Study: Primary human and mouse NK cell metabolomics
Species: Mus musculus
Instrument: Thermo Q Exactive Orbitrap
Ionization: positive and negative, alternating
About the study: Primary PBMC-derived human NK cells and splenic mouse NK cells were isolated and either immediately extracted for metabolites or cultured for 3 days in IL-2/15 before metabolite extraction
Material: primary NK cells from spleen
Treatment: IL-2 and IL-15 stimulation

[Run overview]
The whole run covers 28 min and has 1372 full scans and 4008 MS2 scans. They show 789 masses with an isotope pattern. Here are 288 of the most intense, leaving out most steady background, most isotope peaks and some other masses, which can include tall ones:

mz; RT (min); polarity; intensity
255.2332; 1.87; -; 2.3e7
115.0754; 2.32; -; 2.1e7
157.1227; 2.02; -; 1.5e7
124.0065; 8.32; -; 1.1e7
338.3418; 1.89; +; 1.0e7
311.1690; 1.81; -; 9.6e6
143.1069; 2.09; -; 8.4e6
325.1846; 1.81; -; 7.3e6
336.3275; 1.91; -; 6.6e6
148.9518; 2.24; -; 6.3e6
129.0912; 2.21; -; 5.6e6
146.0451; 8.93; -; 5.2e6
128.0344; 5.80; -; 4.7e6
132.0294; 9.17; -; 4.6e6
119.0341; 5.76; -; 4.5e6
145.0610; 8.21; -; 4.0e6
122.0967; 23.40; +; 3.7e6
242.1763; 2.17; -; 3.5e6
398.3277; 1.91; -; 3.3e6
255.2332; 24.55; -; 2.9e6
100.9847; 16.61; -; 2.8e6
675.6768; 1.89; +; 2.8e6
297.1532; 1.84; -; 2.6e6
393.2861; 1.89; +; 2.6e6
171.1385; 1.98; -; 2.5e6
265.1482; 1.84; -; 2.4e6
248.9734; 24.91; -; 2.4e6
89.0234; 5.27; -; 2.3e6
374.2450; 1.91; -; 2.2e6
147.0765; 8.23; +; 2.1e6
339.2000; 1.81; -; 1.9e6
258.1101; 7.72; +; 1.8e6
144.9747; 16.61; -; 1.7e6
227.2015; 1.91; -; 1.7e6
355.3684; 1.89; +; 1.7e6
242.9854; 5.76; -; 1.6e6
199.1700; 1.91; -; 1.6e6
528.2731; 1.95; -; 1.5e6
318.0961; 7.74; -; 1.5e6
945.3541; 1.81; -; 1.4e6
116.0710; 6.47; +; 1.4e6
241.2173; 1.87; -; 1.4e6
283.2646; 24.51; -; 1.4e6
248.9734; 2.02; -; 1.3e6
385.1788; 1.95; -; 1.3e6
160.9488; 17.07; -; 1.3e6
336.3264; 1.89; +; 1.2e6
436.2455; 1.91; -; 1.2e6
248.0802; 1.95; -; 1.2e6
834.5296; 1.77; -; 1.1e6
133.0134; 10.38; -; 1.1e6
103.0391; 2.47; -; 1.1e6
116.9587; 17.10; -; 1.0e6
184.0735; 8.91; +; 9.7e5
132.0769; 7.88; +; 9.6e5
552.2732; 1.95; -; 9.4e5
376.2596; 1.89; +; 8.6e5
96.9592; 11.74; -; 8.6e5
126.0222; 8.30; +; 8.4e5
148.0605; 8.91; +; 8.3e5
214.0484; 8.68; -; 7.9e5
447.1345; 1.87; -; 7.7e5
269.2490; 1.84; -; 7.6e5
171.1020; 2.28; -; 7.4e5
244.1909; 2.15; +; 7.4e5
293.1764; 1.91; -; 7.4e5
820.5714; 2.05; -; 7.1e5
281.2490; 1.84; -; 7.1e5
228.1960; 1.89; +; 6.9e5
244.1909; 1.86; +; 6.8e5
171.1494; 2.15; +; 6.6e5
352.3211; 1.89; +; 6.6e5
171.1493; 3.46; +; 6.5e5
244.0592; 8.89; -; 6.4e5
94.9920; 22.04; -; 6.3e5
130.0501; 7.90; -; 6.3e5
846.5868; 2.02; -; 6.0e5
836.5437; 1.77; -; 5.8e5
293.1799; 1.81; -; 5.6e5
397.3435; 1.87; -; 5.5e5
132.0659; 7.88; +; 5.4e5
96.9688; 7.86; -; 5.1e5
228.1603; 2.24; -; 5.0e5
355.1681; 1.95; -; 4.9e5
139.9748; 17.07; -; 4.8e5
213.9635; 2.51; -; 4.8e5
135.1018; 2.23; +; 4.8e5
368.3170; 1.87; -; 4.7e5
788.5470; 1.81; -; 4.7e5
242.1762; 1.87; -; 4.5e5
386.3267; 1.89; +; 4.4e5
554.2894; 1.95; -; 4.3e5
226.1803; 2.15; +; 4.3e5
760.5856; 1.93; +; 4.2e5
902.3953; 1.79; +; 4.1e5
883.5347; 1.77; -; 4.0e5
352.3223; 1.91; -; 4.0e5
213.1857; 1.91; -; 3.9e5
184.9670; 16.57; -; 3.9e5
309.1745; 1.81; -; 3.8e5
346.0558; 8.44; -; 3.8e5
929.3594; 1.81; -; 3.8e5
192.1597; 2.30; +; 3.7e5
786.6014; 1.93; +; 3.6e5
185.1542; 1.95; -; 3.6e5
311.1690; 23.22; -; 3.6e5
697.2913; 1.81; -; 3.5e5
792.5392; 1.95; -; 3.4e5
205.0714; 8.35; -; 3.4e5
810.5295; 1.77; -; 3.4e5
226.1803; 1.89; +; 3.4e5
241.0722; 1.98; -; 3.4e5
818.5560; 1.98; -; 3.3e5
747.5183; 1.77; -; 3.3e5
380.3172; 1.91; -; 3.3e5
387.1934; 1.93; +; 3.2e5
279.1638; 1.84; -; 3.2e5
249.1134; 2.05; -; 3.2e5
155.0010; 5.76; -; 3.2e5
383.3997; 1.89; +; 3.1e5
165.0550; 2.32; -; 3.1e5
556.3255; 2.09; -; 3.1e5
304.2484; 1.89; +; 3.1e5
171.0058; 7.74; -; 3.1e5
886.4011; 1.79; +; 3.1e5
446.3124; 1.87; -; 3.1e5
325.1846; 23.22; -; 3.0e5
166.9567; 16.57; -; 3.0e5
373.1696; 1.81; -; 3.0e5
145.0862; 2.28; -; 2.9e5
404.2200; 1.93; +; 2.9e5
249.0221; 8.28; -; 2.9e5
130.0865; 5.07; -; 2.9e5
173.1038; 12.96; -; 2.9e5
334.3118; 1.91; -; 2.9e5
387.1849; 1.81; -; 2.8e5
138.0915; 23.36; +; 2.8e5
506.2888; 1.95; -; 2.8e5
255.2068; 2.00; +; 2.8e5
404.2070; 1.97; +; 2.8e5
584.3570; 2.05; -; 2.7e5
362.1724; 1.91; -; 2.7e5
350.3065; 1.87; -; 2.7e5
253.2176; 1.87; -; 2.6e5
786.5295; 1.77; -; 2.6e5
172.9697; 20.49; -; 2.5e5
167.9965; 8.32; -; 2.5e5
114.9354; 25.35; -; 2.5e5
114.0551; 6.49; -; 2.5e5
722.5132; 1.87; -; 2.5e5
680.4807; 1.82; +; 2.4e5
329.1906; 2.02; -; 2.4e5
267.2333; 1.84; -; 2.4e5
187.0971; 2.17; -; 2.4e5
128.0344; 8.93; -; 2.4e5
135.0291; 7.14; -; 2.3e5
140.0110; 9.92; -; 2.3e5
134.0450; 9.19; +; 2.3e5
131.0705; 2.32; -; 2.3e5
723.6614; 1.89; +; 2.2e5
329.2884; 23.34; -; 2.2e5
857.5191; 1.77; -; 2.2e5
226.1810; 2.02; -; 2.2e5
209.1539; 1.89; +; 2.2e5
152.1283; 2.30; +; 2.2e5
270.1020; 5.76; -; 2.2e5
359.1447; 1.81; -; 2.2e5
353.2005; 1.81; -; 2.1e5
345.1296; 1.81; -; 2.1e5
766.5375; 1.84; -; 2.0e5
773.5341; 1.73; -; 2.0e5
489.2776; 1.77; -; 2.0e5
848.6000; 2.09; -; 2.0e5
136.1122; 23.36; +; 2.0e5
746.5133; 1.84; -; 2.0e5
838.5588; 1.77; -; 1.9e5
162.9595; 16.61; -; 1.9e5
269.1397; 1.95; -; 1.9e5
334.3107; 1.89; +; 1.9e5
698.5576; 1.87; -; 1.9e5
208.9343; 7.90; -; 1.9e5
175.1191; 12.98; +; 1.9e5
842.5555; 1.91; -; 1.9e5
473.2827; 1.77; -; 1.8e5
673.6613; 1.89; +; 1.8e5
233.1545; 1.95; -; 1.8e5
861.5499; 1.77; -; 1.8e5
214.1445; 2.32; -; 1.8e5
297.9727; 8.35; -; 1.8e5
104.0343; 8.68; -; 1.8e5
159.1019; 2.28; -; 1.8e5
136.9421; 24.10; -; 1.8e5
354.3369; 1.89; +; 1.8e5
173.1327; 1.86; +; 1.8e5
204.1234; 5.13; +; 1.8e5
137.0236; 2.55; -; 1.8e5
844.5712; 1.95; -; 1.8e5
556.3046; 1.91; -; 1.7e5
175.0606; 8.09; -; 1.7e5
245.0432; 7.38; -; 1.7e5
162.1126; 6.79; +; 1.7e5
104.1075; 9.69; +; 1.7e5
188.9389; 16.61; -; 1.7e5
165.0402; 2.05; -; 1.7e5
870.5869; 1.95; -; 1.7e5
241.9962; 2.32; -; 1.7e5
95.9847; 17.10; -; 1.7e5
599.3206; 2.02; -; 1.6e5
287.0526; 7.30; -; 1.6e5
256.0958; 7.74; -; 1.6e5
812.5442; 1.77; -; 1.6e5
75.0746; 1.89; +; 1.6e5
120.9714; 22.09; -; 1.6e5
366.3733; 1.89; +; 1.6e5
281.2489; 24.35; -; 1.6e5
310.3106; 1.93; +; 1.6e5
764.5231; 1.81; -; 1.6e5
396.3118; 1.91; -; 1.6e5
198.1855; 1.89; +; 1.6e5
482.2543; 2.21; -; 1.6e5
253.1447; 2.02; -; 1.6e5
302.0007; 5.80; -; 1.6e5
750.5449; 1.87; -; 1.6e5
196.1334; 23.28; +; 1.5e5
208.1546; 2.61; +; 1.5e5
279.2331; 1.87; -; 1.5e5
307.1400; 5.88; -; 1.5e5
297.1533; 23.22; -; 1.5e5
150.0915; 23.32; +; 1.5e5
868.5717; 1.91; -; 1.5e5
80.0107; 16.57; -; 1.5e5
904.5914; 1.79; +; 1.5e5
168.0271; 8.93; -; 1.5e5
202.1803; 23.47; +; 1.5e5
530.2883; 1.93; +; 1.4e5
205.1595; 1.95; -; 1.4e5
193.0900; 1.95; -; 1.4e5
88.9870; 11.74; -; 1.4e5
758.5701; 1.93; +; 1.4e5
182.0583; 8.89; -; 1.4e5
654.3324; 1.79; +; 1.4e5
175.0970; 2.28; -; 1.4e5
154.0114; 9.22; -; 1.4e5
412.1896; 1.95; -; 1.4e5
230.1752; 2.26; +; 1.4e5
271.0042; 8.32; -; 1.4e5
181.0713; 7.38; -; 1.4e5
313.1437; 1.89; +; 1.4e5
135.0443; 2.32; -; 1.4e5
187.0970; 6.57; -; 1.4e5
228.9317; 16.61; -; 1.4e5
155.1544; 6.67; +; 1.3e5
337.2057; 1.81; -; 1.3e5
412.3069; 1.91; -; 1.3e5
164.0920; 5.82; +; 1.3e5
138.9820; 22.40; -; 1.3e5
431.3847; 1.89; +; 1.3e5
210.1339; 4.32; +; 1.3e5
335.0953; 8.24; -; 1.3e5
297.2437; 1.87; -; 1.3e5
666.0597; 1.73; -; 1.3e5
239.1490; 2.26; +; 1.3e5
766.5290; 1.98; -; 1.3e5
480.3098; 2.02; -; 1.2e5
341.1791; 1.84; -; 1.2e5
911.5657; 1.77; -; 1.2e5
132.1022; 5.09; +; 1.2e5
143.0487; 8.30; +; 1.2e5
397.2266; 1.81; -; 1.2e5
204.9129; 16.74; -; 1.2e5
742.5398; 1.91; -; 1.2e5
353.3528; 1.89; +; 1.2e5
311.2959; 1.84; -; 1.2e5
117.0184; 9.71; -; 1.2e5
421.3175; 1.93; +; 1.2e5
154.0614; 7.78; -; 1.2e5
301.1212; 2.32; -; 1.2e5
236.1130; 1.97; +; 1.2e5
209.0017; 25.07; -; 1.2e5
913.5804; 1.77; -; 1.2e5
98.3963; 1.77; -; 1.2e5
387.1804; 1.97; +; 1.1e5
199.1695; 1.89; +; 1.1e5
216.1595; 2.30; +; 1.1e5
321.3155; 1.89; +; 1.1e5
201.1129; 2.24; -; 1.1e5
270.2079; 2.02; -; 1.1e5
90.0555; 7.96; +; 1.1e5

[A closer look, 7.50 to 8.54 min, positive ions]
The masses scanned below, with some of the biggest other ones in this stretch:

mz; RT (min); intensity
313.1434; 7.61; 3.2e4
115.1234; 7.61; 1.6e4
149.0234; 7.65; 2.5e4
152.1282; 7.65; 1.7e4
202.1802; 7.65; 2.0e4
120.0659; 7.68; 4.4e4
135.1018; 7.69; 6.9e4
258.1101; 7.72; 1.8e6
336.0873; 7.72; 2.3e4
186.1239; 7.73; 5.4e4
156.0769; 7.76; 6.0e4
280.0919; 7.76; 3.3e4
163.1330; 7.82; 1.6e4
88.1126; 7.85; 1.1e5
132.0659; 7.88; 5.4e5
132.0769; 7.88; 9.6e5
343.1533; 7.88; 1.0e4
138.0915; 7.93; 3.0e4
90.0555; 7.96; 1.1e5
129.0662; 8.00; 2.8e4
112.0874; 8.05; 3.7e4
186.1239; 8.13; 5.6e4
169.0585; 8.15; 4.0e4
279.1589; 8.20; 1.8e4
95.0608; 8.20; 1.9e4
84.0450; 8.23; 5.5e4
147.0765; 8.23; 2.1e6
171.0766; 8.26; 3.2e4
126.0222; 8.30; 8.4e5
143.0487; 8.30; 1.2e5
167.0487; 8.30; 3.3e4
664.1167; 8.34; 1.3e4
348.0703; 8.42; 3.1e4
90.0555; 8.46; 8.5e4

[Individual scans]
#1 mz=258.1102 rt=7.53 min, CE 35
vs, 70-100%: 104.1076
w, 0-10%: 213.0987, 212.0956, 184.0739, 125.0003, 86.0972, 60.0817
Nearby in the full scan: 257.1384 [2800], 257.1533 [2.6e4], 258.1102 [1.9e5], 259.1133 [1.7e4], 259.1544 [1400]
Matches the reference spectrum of Glycero-3-phosphocholine. Formula C8H21NO6P, ion [M]+, structure C[N+](C)(C)CCOP(=O)(O)OCC(O)CO.
Peak formulas, by exact mass:
  60.0817 C3H10N+
  86.0972 C5H12N+
  104.1076 C5H14NO+
  125.0003 C2H6O4P+
  184.0739 C5H15NO4P+

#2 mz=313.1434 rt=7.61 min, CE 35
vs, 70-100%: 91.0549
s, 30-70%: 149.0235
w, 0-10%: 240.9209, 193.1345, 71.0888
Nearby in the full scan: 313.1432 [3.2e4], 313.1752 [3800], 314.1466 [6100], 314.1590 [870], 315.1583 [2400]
Likely Benzyl butyl phthalate, CCCCOC(=O)c1ccccc1C(=O)OCc1ccccc1 or a close isomer (C19H20O4, [M+H]+). Likely class: Benzene and substituted derivatives.
Peak formulas, by exact mass:
  91.0549 C7H7+
  149.0235 C8H5O3+

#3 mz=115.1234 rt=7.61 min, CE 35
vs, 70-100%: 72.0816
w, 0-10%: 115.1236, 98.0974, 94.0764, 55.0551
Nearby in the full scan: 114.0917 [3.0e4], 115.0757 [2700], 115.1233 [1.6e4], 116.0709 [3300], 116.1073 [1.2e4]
Likely formula C6H14N2 ([M+H]+, ion C6H15N2+).
Peak formulas, by exact mass:
  55.0551 C4H7+
  72.0816 C4H10N+
  98.0974 C6H12N+
  115.1236 C6H15N2+ (precursor)

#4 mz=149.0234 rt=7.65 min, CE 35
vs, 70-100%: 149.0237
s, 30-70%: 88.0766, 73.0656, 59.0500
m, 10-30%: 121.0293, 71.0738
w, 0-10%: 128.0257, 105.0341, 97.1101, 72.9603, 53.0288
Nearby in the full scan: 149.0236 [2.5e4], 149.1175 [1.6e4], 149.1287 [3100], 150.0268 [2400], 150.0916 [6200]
The ion is C8H5O3+. Possibly formed in the source. Much of the strong signal is not assigned to this ion.

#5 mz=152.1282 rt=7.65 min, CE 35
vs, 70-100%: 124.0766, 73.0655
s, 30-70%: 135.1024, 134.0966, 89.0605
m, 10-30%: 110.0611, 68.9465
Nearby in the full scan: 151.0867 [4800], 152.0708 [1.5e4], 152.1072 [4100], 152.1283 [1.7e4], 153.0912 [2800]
Tentatively 2-(2-Ethoxyethoxy)ethanol, CCOCCOCCO or a related isomer (C6H14O3, [M+NH4]+). The spectrum may be mixed.

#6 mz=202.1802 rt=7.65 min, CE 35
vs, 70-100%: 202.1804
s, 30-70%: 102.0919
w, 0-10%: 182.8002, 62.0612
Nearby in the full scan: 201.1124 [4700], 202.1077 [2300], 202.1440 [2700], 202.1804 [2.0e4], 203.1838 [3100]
Best ion formula, uncertain: C11H24NO2+.
Possible structures for C11H23NO2 [M+H]+ (probability):
  4-Hydroxy-1-(2-hydroxyethyl)-2,2,6,6-tetramethylpiperidine, CC1(C)CC(O)CC(C)(C)N1CCO 40%
  none of these 60%
Peak formulas, by exact mass:
  62.0612 C2H8NO+
  102.0919 C5H12NO+
  202.1804 C11H24NO2+ (precursor)

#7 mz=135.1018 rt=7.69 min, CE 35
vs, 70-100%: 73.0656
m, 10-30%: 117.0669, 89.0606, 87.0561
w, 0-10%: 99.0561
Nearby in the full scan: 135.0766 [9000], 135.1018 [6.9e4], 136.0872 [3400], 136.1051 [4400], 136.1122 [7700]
Tentatively 2-(2-Ethoxyethoxy)ethanol, CCOCCOCCO or a related isomer (C6H14O3, [M+H]+). Likely class: Organooxygen compounds.
Possible structures for C6H14O3 [M+H]+ (probability):
  2-(2-Ethoxyethoxy)ethanol, CCOCCOCCO 47%
  none of these 53%
Peak formulas, by exact mass:
  73.0656 C4H9O+
  89.0606 C4H9O2+

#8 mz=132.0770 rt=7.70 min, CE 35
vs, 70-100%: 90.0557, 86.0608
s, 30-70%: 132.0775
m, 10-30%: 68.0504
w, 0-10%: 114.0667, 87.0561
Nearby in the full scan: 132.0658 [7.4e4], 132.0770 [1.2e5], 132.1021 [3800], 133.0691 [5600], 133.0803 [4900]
Level 2: Creatine | C4H9N3O2 | [M+H]+ | CN(CC(=O)O)C(=N)N.
Peak formulas, by exact mass:
  87.0561 C3H7N2O+
  90.0557 C3H8NO2+
  114.0667 C4H8N3O+
  132.0775 C4H10N3O2+ (precursor)

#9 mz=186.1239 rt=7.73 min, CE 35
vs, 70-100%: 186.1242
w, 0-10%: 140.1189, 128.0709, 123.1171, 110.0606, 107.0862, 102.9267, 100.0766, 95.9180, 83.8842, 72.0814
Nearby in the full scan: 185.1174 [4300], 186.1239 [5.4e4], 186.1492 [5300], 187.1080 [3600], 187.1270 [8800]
Best ion formula, uncertain: C8H16N3O2+. This spectrum alone may not be enough to confirm it.
Peak formulas, by exact mass:
  72.0814 C4H10N+
  100.0766 C5H10NO+
  110.0606 C6H8NO+
  128.0709 C6H10NO2+
  140.1189 C7H14N3+
  186.1242 C8H16N3O2+ (precursor)

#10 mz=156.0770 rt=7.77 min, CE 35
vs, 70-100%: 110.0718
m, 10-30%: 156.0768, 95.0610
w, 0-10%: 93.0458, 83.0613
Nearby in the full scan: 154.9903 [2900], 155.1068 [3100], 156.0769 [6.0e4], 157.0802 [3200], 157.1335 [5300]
Likely histidine, NC(Cc1c[nH]cn1)C(=O)O or a close isomer (C6H9N3O2, [M+H]+). Likely class: Carboxylic acids and derivatives.
Possible structures for C6H9N3O2 [M+H]+ (probability):
  histidine, NC(Cc1c[nH]cn1)C(=O)O 45%
  none of these 55%
Peak formulas, by exact mass:
  95.0610 C5H7N2+
  110.0718 C5H8N3+
  156.0768 C6H10N3O2+ (precursor)

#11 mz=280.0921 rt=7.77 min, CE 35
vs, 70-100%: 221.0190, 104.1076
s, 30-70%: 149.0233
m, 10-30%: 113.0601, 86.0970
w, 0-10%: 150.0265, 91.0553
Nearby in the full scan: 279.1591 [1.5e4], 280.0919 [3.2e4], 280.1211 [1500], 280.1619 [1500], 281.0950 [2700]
Tentatively Glycero-3-phosphocholine, C[N+](C)(C)CCOP(=O)([O-])OCC(O)CO or a related isomer (C8H20NO6P, [M+Na]+).
Possible structures for C8H20NO6P [M+Na]+ (probability):
  Glycero-3-phosphocholine, C[N+](C)(C)CCOP(=O)([O-])OCC(O)CO 35%
  beta-glycerylphosphocholine, C[N+](C)(C)CCOP(=O)([O-])OC(CO)CO 6%
  none of these 59%
Peak formulas, by exact mass:
  86.0970 C5H12N+
  91.0553 C7H7+
  104.1076 C5H14NO+
  113.0601 C6H9O2+
  221.0190 C5H11NaO6P+

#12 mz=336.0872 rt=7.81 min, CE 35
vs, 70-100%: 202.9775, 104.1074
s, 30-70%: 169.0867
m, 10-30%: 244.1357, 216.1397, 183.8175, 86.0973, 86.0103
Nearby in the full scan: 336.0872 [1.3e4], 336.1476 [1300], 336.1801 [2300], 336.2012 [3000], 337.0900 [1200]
By mass alone: 104.1074 C5H14NO+, 86.0973 C5H12N+. Candidate ion formulas, none certain: C11H18N3O7S+, score 0.22.

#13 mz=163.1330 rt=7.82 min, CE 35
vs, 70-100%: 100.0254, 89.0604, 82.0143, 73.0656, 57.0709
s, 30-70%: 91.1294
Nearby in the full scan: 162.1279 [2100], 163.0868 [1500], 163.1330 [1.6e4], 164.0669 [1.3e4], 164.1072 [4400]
Likely formula C8H18O3 ([M+H]+, ion C8H19O3+).
Possible structures for C8H18O3 [M+H]+ (probability):
  Diethylene glycol diethyl ether, CCOCCOCCOCC 44%
  none of these 56%
Peak formulas, by exact mass:
  57.0709 C4H9+
  73.0656 C4H9O+
  89.0604 C4H9O2+

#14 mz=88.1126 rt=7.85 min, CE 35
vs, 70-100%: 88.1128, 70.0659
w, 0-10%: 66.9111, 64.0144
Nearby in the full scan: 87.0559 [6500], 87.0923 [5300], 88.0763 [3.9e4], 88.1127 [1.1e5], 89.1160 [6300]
Best ion formula, uncertain: C5H14N+.

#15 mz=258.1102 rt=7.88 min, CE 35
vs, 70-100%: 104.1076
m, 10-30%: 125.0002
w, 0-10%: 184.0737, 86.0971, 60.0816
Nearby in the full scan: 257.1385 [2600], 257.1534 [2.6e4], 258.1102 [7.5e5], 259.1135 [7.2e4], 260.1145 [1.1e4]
Appears at about the same time as scan 11, and the two masses fit one molecule, C8H20NO6P, as [M+Na]+ there and [M+H]+ here. From this scan alone: C8H21NO6P, seen as [M]+. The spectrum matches Glycero-3-phosphocholine, C[N+](C)(C)CCOP(=O)(O)OCC(O)CO (MSI level 2). No standard was run, so an isomer is possible. (Lipids and lipid-like molecules / Glycerophospholipids).
Peak formulas, by exact mass:
  60.0816 C3H10N+
  86.0971 C5H12N+
  104.1076 C5H14NO+
  125.0002 C2H6O4P+
  184.0737 C5H15NO4P+

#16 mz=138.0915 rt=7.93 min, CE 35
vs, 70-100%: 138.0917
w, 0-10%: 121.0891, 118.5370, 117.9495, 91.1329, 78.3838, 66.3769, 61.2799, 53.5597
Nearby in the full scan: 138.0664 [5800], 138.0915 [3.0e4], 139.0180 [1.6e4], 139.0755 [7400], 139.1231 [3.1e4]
Best ion formula, uncertain: C8H12NO+. This scan alone may not settle the call.

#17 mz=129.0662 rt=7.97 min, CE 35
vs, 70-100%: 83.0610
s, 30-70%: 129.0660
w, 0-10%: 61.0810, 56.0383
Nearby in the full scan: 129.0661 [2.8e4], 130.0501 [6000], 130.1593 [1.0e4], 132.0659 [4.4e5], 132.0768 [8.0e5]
The ion is C5H9N2O2+. Likely class: Carboxylic acids and derivatives.
Peak formulas, by exact mass:
  83.0610 C4H7N2+
  129.0660 C5H9N2O2+ (precursor)

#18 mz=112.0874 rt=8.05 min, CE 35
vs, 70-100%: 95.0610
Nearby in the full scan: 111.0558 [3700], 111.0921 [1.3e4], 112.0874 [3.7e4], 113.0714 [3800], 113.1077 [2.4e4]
Likely formula C5H9N3 ([M+H]+, ion C5H10N3+).
Possible structures for C5H9N3 [M+H]+ (probability):
  Betazole, NCCc1ccn[nH]1 30%
  Histamine, NCCc1c[nH]cn1 5%
  2,5-dihydro-1H-pyrrole-2-carboximidamide, N=C(N)C1C=CCN1 4%
  none of these 61%
Peak formulas, by exact mass:
  95.0610 C5H7N2+

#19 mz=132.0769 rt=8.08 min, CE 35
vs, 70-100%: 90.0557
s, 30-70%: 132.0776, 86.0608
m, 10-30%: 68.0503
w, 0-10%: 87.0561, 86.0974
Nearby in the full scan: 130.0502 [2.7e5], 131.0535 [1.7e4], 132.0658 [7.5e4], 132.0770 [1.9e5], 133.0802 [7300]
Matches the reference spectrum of Creatine. Formula C4H9N3O2, ion [M+H]+, structure CN(CC(=O)O)C(=N)N. Belongs to Carboxylic acids and derivatives.
Peak formulas, by exact mass:
  87.0561 C3H7N2O+
  90.0557 C3H8NO2+
  132.0776 C4H10N3O2+ (precursor)

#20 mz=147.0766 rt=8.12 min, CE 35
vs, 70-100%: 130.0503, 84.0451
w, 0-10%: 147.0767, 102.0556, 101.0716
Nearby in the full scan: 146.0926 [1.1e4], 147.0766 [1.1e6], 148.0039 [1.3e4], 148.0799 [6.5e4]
Tentatively Glutamine, NC(=O)CCC(N)C(=O)O or a related isomer (C5H10N2O3, [M+H]+).
Possible structures for C5H10N2O3 [M+H]+ (probability):
  Glutamine, NC(=O)CCC(N)C(=O)O 46%
  none of these 54%
Peak formulas, by exact mass:
  84.0451 C4H6NO+
  101.0716 C4H9N2O+
  130.0503 C5H8NO3+
  147.0767 C5H11N2O3+ (precursor)

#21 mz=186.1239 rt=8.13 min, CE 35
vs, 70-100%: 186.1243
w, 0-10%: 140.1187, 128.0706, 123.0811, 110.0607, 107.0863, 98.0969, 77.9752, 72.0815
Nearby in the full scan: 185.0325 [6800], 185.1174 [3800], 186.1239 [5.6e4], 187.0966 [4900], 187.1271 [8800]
The ion is C8H16N3O2+. Likely class: Carboxylic acids and derivatives.
Possible structures for C8H15N3O2 [M+H]+ (probability):
  CC(C)C(NC1=NCCN1)C(=O)O (in silico) 14%
  2-(2-amino-5,6-dihydro-4H-pyrimidin-1-yl)butanoic acid, CCC(C(=O)O)N1CCCN=C1N 3%
  none of these 83%
Peak formulas, by exact mass:
  72.0815 C4H10N+
  98.0969 C6H12N+
  110.0607 C6H8NO+
  128.0706 C6H10NO2+
  140.1187 C7H14N3+
  186.1243 C8H16N3O2+ (precursor)

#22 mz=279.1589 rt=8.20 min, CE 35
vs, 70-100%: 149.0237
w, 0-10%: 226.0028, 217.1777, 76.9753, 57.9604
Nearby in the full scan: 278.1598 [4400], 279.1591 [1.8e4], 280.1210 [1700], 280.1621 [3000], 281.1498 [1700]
The ion is C16H23O4+.
Peak formulas, by exact mass:
  149.0237 C8H5O3+

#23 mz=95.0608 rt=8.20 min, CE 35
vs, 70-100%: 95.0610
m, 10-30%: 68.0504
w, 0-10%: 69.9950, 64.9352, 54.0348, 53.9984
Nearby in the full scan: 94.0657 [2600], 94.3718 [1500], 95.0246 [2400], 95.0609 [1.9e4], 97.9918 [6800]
Likely formula C5H6N2 ([M+H]+, ion C5H7N2+).
Possible structures for C5H6N2 [M+H]+ (probability):
  2-methylpyrazine, Cc1cnccn1 34%
  3-Pyridinamine, Nc1cccnc1 8%
  1-Vinylimidazole, C=Cn1ccnc1 5%
  none of these 53%
Peak formulas, by exact mass:
  54.0348 C3H4N+
  68.0504 C4H6N+
  95.0610 C5H7N2+ (precursor)

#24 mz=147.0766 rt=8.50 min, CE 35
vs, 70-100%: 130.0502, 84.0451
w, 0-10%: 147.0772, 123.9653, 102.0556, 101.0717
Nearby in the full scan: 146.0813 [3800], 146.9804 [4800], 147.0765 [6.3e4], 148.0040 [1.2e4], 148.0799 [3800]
C5H10N2O3, seen as [M+H]+. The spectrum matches Glutamine, C(=O)(O)C(N)CCC(N)=O (MSI level 2). Class: Organic acids and derivatives / Carboxylic acids and derivatives.
Peak formulas, by exact mass:
  84.0451 C4H6NO+
  101.0717 C4H9N2O+
  102.0556 C4H8NO2+
  130.0502 C5H8NO3+
  147.0772 C5H11N2O3+ (precursor)

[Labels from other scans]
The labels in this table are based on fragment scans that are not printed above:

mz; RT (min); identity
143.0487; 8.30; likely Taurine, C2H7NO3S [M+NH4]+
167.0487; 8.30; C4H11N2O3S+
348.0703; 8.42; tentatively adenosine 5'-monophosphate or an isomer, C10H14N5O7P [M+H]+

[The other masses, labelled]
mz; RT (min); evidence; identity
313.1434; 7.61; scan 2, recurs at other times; likely Benzyl butyl phthalate or an isomer, C19H20O4 [M+H]+, usually a lab contaminant (perhaps background, or a peak's tail)
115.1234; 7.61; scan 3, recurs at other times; probably C6H14N2 [M+H]+ (perhaps background, or a peak's tail)
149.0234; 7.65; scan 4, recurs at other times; probably C8H5O3+ (the spectrum may be mixed) (perhaps background, or a peak's tail)
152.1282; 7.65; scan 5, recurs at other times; tentatively 2-(2-Ethoxyethoxy)ethanol or an isomer, C6H14O3 [M+NH4]+ (the spectrum may be mixed), usually a lab contaminant (perhaps background, or a peak's tail)
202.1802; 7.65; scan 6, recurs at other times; tentatively C11H24NO2+ (perhaps background, or a peak's tail)
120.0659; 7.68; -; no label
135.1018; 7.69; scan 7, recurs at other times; tentatively 2-(2-Ethoxyethoxy)ethanol or an isomer, C6H14O3 [M+H]+, usually a lab contaminant (perhaps background, or a peak's tail)
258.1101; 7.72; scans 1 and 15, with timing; putatively Glycero-3-phosphocholine, C8H21NO6P [M]+, though it may just be [M+H]+ of the molecule that gives 280.0919 (tentatively Glycero-3-phosphocholine or an isomer)
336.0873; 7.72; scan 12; no label
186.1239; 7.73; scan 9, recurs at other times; tentatively C8H16N3O2+ (perhaps background, or a peak's tail)
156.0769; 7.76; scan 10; likely histidine or an isomer, C6H9N3O2 [M+H]+
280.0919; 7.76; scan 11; tentatively Glycero-3-phosphocholine or an isomer, C8H20NO6P [M+Na]+
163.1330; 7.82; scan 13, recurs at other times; probably C8H18O3 [M+H]+ (perhaps background, or a peak's tail)
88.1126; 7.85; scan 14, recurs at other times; tentatively C5H14N+ (perhaps background, or a peak's tail)
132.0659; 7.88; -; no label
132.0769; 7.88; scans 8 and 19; putatively Creatine, C4H9N3O2 [M+H]+
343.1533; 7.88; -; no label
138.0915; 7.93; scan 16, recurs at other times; tentatively C8H12NO+ (perhaps background, or a peak's tail)
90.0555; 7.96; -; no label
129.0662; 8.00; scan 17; C5H9N2O2+
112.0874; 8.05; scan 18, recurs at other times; probably C5H9N3 [M+H]+ (perhaps background, or a peak's tail)
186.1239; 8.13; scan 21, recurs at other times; C8H16N3O2+ (perhaps background, or a peak's tail)
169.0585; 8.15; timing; probably [M+Na]+ of the molecule that gives 147.0765 (putatively Glutamine)
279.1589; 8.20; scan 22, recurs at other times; C16H23O4+ (perhaps background, or a peak's tail)
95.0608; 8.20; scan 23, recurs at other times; probably C5H6N2 [M+H]+ (perhaps background, or a peak's tail)
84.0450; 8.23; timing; probably an in-source fragment of the molecule that gives 147.0765 (putatively Glutamine)
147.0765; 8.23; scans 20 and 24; putatively Glutamine, C5H10N2O3 [M+H]+
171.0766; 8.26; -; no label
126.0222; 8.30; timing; probably [M+H]+ of the molecule that gives 143.0487 (likely Taurine)
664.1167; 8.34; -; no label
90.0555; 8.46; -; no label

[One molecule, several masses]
- At 8.23 min, 3 masses probably come from one molecule, putatively Glutamine (C5H10N2O3): 147.0765 [M+H]+, 169.0585 [M+Na]+ and 84.0450 fragment.
- At 8.30 min, 2 masses probably come from one molecule, likely Taurine (C2H7NO3S): 143.0487 [M+NH4]+ and 126.0222 [M+H]+.